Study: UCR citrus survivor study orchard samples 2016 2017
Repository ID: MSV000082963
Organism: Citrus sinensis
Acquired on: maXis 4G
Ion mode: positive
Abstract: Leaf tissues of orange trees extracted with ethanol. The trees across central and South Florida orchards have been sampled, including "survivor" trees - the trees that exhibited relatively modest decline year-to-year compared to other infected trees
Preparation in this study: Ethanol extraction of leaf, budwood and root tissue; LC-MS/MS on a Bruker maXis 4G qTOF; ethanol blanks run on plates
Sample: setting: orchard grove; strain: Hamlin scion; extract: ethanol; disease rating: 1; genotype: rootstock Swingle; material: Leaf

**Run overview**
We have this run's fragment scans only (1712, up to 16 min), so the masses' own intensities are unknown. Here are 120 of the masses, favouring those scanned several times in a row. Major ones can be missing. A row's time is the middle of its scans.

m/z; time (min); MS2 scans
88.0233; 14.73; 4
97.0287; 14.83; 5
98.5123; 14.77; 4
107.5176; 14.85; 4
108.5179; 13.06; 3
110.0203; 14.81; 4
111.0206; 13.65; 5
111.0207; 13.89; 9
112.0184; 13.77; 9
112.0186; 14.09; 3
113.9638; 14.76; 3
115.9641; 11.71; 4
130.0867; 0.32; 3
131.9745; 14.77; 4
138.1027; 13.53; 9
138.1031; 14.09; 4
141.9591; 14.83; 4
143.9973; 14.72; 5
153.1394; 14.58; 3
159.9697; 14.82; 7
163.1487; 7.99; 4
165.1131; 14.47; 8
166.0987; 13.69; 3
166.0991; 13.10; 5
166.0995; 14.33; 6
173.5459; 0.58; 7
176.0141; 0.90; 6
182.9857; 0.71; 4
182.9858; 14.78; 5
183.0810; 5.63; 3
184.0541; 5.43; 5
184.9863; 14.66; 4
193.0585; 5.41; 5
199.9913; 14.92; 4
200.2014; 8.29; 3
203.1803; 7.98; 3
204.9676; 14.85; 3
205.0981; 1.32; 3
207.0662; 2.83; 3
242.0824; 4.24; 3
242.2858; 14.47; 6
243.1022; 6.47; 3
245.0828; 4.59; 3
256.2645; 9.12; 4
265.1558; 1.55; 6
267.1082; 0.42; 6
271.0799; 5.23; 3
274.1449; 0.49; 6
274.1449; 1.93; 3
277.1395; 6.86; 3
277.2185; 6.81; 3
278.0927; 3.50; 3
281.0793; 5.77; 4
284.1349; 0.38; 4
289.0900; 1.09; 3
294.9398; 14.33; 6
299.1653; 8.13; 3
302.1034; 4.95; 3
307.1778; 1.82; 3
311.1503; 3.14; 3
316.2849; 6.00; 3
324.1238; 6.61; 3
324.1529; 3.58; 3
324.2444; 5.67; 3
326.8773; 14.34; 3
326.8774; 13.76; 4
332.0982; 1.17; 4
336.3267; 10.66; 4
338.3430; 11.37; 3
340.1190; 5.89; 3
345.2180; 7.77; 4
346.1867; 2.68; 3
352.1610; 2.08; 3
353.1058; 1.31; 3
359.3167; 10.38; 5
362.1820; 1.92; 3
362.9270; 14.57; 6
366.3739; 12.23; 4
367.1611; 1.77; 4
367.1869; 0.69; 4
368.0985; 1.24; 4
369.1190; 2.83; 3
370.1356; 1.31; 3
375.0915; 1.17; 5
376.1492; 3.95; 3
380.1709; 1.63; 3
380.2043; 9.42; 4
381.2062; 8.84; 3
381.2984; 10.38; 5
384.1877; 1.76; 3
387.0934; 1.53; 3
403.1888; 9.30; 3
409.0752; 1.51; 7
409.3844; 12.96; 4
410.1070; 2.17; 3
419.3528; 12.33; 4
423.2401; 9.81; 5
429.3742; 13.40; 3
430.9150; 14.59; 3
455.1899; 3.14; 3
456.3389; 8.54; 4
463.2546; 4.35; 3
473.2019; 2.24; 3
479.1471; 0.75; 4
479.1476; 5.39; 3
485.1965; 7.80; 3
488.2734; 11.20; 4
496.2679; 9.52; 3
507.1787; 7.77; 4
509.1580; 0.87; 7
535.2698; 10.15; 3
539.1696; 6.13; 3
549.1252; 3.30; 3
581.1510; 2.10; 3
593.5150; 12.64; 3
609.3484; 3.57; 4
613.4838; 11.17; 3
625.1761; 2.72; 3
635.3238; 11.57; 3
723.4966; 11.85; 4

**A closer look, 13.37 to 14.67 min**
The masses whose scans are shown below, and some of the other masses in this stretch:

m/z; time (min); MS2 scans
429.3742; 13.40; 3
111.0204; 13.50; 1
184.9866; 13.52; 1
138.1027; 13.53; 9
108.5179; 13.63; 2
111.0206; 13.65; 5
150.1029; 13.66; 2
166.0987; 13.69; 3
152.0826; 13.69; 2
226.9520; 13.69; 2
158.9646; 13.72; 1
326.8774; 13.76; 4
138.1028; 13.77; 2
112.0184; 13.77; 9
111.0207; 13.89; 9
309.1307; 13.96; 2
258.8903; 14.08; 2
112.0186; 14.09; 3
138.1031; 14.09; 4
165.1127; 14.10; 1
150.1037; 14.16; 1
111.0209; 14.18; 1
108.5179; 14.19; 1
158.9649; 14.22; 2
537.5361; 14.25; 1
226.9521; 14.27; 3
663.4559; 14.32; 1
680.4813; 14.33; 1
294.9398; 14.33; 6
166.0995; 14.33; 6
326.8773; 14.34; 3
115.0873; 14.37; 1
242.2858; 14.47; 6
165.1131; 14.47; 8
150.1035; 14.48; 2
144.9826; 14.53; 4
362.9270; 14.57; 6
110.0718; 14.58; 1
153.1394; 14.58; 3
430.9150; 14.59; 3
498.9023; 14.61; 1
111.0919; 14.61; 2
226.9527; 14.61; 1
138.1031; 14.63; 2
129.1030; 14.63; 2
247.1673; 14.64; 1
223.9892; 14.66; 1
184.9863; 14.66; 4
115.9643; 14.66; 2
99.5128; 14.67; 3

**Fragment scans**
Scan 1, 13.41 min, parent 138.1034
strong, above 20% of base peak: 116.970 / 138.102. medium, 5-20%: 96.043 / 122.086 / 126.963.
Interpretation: Best ion formula, uncertain: C7H12N3+. This scan alone may not settle the call.

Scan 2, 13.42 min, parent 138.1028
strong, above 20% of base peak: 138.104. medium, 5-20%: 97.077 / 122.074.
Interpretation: Composition C7H12N3+; not identified further. This scan alone may not settle the call.

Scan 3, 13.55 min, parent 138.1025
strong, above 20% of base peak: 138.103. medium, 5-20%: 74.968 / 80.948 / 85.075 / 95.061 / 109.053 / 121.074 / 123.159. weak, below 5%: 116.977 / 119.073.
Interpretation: Likely formula C7H11N3 ([M+H]+, ion C7H12N3+).

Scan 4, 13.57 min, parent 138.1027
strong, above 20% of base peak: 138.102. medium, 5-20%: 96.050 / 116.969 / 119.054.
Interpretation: Best ion formula, uncertain: C7H12N3+.

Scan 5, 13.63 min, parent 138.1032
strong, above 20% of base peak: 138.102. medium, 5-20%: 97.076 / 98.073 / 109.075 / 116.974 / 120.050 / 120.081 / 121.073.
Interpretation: Composition C7H12N3+; not identified further. This scan alone may not settle the call.

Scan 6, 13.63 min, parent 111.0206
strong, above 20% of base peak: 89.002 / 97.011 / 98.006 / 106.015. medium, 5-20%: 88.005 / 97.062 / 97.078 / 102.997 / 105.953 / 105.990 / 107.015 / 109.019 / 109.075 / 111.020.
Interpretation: Best ion formula, uncertain: C2H8O3P+. This scan alone may not settle the call. Some main peaks are unassigned, so the spectrum may be mixed.

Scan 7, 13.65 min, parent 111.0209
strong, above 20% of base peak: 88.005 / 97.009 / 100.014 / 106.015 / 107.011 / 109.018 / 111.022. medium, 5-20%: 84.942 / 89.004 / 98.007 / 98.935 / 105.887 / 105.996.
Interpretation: Best ion formula, uncertain: C2H8O3P+. This scan alone may not settle the call.

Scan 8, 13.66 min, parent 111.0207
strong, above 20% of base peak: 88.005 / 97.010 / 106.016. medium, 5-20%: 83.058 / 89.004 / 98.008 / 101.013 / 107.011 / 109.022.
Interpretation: Best ion formula, uncertain: C2H8O3P+. This scan alone may not settle the call. Some main peaks are unassigned, so the spectrum may be mixed.

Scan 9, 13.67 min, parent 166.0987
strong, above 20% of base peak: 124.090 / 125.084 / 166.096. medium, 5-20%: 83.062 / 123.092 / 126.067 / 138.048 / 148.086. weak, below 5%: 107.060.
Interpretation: Losses from the precursor: HNCO to 123.092. Small ions: 123.092 C7H11N2+, 83.062 C4H7N2+.

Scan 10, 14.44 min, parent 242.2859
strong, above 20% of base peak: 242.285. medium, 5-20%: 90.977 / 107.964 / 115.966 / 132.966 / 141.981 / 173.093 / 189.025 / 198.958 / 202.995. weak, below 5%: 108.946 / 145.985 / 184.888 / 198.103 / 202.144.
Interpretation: Best ion formula, uncertain: C16H36N+. This scan alone may not settle the call.

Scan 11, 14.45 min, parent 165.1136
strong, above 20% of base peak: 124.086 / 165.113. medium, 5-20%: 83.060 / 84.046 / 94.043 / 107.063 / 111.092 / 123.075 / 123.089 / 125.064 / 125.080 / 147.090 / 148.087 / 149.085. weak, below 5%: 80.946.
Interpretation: Composition C8H13N4+; not identified further. This scan alone may not settle the call.

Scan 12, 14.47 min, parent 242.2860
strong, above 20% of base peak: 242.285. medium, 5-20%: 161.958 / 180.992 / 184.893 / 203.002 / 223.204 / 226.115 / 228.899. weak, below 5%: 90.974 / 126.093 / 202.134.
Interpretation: Best ion formula, uncertain: C16H36N+. This scan alone may not settle the call.

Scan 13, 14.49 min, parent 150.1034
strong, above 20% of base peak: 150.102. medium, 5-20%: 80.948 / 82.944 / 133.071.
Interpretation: Best ion formula, uncertain: C8H12N3+. This scan alone may not settle the call.

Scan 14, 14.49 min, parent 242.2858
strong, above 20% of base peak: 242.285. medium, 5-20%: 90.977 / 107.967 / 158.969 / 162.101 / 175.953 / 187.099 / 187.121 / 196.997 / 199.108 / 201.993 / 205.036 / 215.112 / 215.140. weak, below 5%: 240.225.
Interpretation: Composition C16H36N+; not identified further. This scan alone may not settle the call.

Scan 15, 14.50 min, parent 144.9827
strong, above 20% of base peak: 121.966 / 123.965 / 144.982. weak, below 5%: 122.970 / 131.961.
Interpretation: Likely inorganic or metal-containing ion. This scan alone may not settle the call.

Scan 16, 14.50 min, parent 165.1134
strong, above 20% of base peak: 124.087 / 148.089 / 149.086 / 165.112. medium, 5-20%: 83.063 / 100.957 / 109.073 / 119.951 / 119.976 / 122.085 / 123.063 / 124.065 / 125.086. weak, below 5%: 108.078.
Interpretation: Best ion formula, uncertain: C8H13N4+. This scan alone may not settle the call.

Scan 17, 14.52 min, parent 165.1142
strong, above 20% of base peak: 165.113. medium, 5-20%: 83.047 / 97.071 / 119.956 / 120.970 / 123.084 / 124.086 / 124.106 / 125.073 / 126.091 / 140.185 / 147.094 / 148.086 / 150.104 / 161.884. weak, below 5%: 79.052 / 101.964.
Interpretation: Composition C8H13N4+; not identified further. This scan alone may not settle the call.

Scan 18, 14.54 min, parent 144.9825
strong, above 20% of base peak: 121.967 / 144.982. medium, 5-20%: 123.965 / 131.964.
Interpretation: Likely inorganic or metal-containing ion.

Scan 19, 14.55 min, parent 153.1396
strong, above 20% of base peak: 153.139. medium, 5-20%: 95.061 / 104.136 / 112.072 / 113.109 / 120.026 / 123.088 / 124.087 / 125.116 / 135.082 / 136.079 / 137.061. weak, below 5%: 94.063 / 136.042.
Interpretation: Composition C9H17N2+; not identified further. This scan alone may not settle the call.

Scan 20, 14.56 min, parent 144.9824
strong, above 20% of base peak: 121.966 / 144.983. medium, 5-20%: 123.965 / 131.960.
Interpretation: Likely inorganic or metal-containing ion.

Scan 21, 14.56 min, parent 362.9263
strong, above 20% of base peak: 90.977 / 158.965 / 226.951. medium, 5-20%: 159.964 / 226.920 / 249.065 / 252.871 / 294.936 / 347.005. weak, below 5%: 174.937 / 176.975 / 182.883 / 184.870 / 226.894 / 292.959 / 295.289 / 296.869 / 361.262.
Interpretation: Likely salt cluster ion.

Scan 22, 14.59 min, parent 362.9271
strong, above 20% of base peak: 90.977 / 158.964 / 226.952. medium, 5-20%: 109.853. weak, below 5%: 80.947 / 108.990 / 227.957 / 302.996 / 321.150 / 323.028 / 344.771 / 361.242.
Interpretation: Likely salt cluster ion.

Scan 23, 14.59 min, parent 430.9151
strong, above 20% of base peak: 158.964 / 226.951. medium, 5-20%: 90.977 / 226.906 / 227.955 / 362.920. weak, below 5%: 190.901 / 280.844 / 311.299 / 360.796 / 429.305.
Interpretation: Likely salt cluster ion.

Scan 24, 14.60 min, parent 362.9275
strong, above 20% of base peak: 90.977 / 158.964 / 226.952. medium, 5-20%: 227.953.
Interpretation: Likely salt cluster ion.

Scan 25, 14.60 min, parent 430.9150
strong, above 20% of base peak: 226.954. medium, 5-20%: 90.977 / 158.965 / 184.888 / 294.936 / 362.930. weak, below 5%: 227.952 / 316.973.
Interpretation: Likely salt cluster ion.

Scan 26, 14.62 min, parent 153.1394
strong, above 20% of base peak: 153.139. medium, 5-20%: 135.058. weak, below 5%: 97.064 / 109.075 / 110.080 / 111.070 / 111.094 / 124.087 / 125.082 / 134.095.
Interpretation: Best ion formula, uncertain: C9H17N2+. This scan alone may not settle the call.

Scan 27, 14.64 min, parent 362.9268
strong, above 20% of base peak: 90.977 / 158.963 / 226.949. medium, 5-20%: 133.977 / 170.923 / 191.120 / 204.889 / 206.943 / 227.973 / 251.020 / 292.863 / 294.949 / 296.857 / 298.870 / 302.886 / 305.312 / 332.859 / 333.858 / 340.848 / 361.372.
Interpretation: Likely salt cluster ion. This scan alone may not settle the call.

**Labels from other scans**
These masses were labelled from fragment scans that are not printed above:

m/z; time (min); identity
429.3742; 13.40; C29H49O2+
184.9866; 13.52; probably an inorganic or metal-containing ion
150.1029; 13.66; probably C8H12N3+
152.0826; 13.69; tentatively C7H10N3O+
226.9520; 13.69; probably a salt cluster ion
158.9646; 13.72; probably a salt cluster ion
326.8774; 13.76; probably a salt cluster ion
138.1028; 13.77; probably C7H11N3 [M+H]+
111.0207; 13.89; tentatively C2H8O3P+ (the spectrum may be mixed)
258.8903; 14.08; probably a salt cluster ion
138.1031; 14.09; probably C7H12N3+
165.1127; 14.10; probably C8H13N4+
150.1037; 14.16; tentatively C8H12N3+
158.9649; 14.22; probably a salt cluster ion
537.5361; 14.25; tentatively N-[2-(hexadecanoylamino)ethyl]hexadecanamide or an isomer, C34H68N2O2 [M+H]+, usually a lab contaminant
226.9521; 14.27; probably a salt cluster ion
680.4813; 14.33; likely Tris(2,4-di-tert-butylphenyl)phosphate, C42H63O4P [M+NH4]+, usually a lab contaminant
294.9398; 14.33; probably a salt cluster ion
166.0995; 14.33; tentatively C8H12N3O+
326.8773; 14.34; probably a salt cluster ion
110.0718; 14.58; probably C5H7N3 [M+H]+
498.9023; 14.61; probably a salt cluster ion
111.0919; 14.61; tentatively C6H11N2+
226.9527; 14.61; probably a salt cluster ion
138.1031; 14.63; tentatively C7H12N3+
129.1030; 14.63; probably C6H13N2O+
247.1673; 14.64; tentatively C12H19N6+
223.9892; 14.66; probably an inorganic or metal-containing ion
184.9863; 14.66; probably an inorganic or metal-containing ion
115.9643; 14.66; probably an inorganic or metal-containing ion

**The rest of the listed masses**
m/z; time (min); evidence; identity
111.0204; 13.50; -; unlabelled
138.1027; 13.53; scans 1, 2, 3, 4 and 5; probably C7H11N3 [M+H]+
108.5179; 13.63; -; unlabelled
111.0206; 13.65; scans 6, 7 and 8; tentatively C2H8O3P+ (the spectrum may be mixed)
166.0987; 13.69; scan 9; unlabelled
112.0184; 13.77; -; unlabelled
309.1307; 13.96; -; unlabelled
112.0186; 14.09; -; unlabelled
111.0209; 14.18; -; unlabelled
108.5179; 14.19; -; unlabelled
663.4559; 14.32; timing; probably [M+H]+ of the molecule that gives 680.4813 (likely Tris(2,4-di-tert-butylphenyl)phosphate), usually a lab contaminant
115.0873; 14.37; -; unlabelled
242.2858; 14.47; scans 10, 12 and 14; tentatively C16H36N+
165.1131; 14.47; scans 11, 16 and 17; probably C8H13N4+
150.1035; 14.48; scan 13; tentatively C8H12N3+
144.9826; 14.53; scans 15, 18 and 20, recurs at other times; probably an inorganic or metal-containing ion (perhaps background, or a peak's tail)
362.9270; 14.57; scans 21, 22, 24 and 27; probably a salt cluster ion
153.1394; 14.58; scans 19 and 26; probably C9H17N2+
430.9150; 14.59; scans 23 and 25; probably a salt cluster ion
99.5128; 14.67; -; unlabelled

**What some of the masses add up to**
- At 14.33 min, 2 masses probably come from one molecule, likely Tris(2,4-di-tert-butylphenyl)phosphate (C42H63O4P), usually a lab contaminant: 680.4813 [M+NH4]+ and 663.4559 [M+H]+.